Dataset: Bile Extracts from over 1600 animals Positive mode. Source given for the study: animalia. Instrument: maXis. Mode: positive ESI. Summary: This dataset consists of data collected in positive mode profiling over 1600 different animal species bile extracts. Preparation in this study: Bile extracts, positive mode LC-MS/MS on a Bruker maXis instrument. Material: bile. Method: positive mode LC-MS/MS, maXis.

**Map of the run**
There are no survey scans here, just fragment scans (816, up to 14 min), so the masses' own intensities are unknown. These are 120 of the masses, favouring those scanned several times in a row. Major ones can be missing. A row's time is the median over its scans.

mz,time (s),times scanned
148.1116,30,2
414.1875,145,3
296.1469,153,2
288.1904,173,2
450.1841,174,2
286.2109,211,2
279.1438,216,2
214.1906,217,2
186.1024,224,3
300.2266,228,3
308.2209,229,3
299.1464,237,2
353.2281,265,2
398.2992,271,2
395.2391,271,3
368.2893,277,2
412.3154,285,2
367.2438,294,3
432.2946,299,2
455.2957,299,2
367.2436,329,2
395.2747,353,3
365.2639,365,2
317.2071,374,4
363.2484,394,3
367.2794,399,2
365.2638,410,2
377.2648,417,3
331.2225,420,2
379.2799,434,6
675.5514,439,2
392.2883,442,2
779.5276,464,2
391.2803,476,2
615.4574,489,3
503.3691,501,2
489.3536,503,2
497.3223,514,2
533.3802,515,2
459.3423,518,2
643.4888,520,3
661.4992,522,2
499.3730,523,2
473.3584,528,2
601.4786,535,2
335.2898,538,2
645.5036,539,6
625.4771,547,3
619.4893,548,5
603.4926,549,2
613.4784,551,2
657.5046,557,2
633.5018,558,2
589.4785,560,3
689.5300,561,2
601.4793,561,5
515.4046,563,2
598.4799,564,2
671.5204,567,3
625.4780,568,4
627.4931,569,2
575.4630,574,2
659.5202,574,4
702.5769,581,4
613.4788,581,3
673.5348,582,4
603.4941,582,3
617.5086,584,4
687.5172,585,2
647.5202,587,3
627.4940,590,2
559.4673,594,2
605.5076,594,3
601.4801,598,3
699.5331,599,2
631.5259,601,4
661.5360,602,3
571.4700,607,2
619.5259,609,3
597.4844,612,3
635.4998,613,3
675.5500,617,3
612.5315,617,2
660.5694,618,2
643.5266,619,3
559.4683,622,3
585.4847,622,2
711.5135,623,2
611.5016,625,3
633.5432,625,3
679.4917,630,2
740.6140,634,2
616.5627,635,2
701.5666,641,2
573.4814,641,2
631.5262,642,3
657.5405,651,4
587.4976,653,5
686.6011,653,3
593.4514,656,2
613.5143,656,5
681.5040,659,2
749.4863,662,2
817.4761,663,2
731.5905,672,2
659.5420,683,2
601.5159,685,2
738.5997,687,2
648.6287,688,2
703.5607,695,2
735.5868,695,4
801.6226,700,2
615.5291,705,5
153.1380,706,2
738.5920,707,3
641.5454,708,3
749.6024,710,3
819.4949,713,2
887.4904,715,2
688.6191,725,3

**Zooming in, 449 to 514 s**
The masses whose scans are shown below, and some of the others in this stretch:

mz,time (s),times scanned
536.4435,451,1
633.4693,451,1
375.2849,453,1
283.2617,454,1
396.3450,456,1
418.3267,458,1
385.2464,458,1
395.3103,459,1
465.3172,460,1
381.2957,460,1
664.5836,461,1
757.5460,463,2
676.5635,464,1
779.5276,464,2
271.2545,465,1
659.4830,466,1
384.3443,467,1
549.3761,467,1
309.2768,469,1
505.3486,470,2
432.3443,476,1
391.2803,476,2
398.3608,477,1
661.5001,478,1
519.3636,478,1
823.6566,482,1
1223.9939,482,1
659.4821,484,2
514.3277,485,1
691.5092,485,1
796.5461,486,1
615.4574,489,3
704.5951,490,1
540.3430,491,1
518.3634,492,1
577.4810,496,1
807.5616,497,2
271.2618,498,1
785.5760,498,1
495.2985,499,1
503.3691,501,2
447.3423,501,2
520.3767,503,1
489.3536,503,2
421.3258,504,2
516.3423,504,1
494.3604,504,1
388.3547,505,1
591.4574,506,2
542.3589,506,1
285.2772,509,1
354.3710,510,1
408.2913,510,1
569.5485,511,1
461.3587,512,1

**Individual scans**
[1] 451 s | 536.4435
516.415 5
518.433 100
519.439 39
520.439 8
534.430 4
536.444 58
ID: Mass differences fit H2O to 518.433. Formula candidates: C36H58NO2+, score 0.81; C29H63NO5P+, score 0.13. Top candidate: [M+H]+ of C36H57NO2. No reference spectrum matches.

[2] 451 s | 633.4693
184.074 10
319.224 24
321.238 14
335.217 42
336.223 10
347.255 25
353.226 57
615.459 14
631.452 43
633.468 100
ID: Mass differences fit H2O to 615.459. Assigned ions: 615.459 C36H64NaO6+, 335.217 C18H32NaO4+, 321.238 C18H34NaO3+. C36H66NaO7+; most likely C36H66O7 as [M+Na]+. No structure assigned. (p = 0.87).
Candidates for C36H66O7 [M+Na]+, with the chance of each: CCCCCCC(O)CC=CCCCCCCCC(=O)OOOC(=O)CCCCCCCC=CCC(O)CCCCCC, p=0.08 | CCCCCC=CCC(O)C(O)CCCCCCCC(=O)OOC(=O)CCCCCCCC=CCC(O)CCCCCC (in silico), p=0.07 | CCCCCC=CCC(O)C(O)CCCCCCCC(=O)OC(CCCCCCCC(=O)O)C(O)CC=CCCCCC (in silico), p=0.03 | not listed, p=0.82

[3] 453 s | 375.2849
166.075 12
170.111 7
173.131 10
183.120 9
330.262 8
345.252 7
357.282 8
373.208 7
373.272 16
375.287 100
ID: Tentative composition C22H40NaO3+. This ion alone may not settle the call.

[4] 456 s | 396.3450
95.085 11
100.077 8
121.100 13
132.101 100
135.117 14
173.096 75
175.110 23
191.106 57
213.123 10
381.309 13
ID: C24H46NO3+; most likely C24H45NO3 as [M+H]+. No structure assigned. A better scan would help confirm this. (p = 0.84)

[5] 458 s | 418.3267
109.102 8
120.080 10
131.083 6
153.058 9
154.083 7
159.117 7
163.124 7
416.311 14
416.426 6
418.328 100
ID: Comes out with scan 4, and the two masses fit one molecule, C24H45NO3, as [M+H]+ there and [M+Na]+ here. Without that clue: Tentative composition C26H44NO3+. A better scan would help confirm this.

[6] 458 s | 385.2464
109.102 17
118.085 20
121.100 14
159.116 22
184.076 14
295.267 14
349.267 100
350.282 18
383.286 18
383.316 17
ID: Small ions: 118.085 C5H12NO2+, 109.102 C8H13+. No formula scored well. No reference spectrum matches.

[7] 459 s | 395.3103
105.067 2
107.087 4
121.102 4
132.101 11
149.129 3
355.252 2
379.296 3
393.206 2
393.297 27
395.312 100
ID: Small ions: 121.102 C9H13+. No formula scored well. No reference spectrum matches.

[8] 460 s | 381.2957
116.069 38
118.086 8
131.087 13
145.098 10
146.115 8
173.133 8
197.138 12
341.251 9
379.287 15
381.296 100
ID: Tentative composition C21H42NaO4+. This ion alone may not settle the call.

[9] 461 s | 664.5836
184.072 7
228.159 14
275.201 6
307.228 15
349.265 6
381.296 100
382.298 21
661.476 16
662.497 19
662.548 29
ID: Formula candidates: C41H78NO5+, score 0.35. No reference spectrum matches.

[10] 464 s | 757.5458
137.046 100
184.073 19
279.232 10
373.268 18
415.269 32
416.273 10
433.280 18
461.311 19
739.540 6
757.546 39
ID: Tentative composition C41H78N2O8P+. This ion alone may not settle the call. (p = 0.64)

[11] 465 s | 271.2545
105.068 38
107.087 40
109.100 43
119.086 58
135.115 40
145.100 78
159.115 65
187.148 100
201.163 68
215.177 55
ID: No formula scored well. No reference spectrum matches.

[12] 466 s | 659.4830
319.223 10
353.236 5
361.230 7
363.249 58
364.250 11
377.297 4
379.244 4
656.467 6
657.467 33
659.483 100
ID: No formula scored well. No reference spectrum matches.

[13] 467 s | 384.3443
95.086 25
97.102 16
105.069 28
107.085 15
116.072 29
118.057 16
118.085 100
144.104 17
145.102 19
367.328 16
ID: Fragment formulas: 118.085 C5H12NO2+, 105.069 C8H9+. Tentative composition C23H46NO3+. (p = 0.80). Class: Carboxylic acids and derivatives.
Candidates for C23H45NO3 [M+H]+, with the chance of each: N-Stearoyl valine, CCCCCCCCCCCCCCCCCC(=O)NC(C(=O)O)C(C)C, p=0.17 | 2-(octadecanoylamino)pentanoic acid, CCCCCCCCCCCCCCCCCC(=O)NC(CCC)C(=O)O, p=0.07 | not listed, p=0.76

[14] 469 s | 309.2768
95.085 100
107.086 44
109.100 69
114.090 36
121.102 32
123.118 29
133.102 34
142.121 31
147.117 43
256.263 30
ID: Assigned product ions: 147.117 C11H15+, 109.100 C8H13+, 107.086 C8H11+, 95.085 C7H11+. The ion is C20H37O2+. (p = 0.98)

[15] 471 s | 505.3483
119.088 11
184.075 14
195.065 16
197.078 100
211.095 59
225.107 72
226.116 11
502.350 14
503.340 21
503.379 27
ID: Tentative composition C28H50NaO6+. This ion alone may not settle the call. (p = 0.51)

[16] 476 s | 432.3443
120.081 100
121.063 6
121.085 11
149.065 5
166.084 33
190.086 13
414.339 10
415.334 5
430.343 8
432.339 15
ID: The ion is C27H46NO3+. (p = 0.99)

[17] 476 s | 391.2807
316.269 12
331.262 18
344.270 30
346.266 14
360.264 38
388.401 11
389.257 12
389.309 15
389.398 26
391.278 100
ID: Mass differences fit C2H4O2 to 331.262. No formula scored well. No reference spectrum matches.

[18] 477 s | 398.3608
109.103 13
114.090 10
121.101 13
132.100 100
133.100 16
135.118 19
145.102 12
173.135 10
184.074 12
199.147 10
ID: Tentative composition C24H48NO3+. A better scan would help confirm this. (p = 0.81)

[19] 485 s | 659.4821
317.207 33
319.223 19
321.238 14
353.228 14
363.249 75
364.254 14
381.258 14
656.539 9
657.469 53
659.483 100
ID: Formula candidates: C35H67N2O9+, score 0.17. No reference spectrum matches.

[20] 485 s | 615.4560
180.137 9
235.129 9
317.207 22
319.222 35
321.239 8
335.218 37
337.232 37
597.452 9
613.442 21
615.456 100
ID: Assigned ions: 597.452 C36H62NaO5+, 337.232 C18H34NaO4+, 335.218 C18H32NaO4+, 319.222 C18H32NaO3+, 317.207 C18H30NaO3+, 235.129 C12H20NaO3+. The ion is C36H64NaO6+. (p = 0.90)

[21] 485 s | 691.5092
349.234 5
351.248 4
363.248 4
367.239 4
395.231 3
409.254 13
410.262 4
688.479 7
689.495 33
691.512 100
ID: Tentative composition C39H72NaO8+. A better scan would help confirm this.

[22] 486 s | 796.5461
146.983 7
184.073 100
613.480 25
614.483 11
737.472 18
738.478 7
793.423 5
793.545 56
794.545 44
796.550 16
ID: Mass differences fit C3H9N to 737.472. Tentative composition C42H80NNaO9P+. (p = 0.60)

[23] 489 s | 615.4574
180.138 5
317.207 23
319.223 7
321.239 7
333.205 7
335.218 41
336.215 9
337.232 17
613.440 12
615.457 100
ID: Assigned product ions: 337.232 C18H34NaO4+, 335.218 C18H32NaO4+, 317.207 C18H30NaO3+. Tentative composition C36H64NaO6+. (p = 0.55)

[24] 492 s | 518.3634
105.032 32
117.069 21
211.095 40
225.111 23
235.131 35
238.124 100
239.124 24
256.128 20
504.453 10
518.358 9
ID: Tentative composition C32H49NNaO3+. This ion alone may not settle the call. (p = 0.60)

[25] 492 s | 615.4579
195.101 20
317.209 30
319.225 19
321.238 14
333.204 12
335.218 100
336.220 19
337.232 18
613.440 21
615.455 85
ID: Assigned ions: 337.232 C18H34NaO4+, 321.238 C18H34NaO3+, 195.101 C11H15O3+. C36H64NaO6+; most likely C36H64O6 as [M+Na]+. No structure assigned. (p = 0.93) Class: Fatty Acyls.

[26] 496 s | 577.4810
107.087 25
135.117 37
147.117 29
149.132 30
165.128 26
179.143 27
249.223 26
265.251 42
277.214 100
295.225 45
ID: Fragment formulas: 295.225 C18H31O3+, 277.214 C18H29O2+, 265.251 C18H33O+. Tentative composition C36H65O5+. (p = 0.63)

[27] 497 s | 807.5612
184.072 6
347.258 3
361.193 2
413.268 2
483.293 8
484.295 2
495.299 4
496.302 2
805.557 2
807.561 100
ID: Tentative composition C45H80N2O8P+. This ion alone may not settle the call. (p = 0.56)

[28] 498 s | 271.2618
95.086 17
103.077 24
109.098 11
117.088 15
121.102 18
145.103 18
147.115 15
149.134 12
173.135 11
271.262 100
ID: Fragment formulas: 121.102 C9H13+, 103.077 C5H11O2+, 95.086 C7H11+. Tentative composition C17H35O2+.

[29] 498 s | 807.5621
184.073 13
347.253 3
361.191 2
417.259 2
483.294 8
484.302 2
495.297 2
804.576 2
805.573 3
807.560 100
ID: Assigned product ions: 347.253 C17H35N2O5+, 184.073 C5H15NO4P+. Tentative composition C45H80N2O8P+.

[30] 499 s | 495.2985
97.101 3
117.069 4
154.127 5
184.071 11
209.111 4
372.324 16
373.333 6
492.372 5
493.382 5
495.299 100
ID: Small ions: 97.101 C7H13+. No formula scored well. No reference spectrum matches.

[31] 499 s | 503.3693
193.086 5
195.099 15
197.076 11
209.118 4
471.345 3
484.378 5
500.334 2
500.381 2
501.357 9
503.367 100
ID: Mass differences fit CH4O to 471.345. No formula scored well. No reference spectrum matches.

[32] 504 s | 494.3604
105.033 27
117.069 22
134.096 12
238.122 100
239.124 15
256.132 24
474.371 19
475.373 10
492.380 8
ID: Tentative composition C30H49NNaO3+. This ion alone may not settle the call. (p = 0.61)

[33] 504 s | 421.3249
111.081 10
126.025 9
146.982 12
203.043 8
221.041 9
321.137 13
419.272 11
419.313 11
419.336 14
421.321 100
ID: Small ions: 111.081 C7H11O+. No formula scored well. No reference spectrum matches.

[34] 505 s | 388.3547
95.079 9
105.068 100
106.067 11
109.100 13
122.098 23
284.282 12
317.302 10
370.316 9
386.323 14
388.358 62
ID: C26H46NO+; most likely C26H45NO as [M+H]+. No structure assigned. (p = 0.85).
Candidates for C26H45NO [M+H]+, with the chance of each: N-(2-phenylethyl)octadecanamide, CCCCCCCCCCCCCCCCCC(=O)NCCc1ccccc1 (in silico), p=0.11 | not listed, p=0.89

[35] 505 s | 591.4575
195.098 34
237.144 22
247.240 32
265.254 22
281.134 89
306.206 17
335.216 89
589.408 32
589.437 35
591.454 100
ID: Formula candidates: C31H63N2O8+, score 0.09. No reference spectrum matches.

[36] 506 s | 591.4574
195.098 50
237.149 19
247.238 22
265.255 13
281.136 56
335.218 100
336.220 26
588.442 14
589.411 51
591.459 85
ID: Tentative composition C36H63O6+. A better scan would help confirm this. (p = 0.72)

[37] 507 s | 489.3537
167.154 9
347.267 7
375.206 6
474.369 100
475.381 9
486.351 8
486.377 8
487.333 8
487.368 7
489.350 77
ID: Tentative composition C28H50NaO5+. A better scan would help confirm this. Some main peaks are unassigned, so the spectrum may be mixed.

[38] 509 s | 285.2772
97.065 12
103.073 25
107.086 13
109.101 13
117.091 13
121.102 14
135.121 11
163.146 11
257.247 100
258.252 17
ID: Assigned product ions: 257.247 C16H33O2+, 121.102 C9H13+. The ion is C18H37O2+. (p = 0.97) Class: Fatty Acyls.

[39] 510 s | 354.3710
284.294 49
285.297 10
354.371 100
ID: [M+H]+ of C23H47NO; a weak lead is amylamine-C18:0, CCCCCCCCCCCCCCCCCC(=O)NCCCCC or something close to it. A better scan would help confirm this. (p = 0.68).
Candidates for C23H47NO [M+H]+, with the chance of each: amylamine-C18:0, CCCCCCCCCCCCCCCCCC(=O)NCCCCC, p=0.06 | N-dodecylundecanamide, CCCCCCCCCCCCNC(=O)CCCCCCCCCC, p=0.03 | N-(3-methylbutyl)octadecanamide, CCCCCCCCCCCCCCCCCC(=O)NCCC(C)C, p=0.03 | not listed, p=0.88

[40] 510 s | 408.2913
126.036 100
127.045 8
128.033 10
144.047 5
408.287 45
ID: C24H42NO2S+; most likely C24H41NO2S as [M+H]+. No structure assigned. (p = 0.77)

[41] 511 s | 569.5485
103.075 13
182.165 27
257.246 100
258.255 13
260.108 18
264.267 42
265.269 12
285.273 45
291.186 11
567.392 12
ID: The ion is C36H73O4+. A better scan would help confirm this.

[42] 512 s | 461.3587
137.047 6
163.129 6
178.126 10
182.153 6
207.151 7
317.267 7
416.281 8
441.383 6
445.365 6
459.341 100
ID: Formula candidates: C24H49N2O6+, score 0.09. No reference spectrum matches.

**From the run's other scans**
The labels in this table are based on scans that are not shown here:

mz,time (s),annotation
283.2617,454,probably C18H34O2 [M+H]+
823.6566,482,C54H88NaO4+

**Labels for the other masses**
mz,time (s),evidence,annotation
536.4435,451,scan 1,unassigned
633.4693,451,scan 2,probably C36H66O7 [M+Na]+
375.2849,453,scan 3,tentatively C22H40NaO3+
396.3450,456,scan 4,probably C24H45NO3 [M+H]+
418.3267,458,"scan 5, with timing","tentatively C26H44NO3+, though it may just be [M+Na]+ of the molecule that gives 396.3450 (C24H45NO3)"
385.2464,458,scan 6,unassigned
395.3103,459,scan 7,unassigned
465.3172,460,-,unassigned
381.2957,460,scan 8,tentatively C21H42NaO4+
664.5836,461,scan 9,unassigned
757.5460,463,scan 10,tentatively C41H78N2O8P+
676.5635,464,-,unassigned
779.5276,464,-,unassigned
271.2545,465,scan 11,unassigned
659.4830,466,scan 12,unassigned
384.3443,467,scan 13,tentatively C23H46NO3+
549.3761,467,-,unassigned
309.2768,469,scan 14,C20H37O2+
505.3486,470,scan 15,tentatively C28H50NaO6+
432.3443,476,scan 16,C27H46NO3+
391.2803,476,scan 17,unassigned
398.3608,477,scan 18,tentatively C24H48NO3+
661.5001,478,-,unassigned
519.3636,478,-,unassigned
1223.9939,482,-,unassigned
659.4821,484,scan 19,unassigned
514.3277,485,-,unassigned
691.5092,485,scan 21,tentatively C39H72NaO8+
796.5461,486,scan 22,tentatively C42H80NNaO9P+
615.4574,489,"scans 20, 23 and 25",probably C36H64O6 [M+Na]+
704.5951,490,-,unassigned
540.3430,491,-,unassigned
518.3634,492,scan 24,tentatively C32H49NNaO3+
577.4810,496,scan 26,tentatively C36H65O5+
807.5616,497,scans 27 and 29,tentatively C45H80N2O8P+
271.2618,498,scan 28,tentatively C17H35O2+
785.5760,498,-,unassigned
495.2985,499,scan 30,unassigned
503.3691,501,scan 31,unassigned
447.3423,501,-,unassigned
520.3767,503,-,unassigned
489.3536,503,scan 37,tentatively C28H50NaO5+ (the spectrum may be mixed)
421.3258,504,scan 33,unassigned
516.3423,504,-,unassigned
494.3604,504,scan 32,tentatively C30H49NNaO3+
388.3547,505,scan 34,probably C26H45NO [M+H]+
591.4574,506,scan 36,tentatively C36H63O6+
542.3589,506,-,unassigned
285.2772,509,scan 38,C18H37O2+
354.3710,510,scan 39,"tentatively amylamine-C18:0 or an isomer, C23H47NO [M+H]+"
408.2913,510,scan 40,probably C24H41NO2S [M+H]+
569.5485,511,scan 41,probably C36H73O4+
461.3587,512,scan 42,unassigned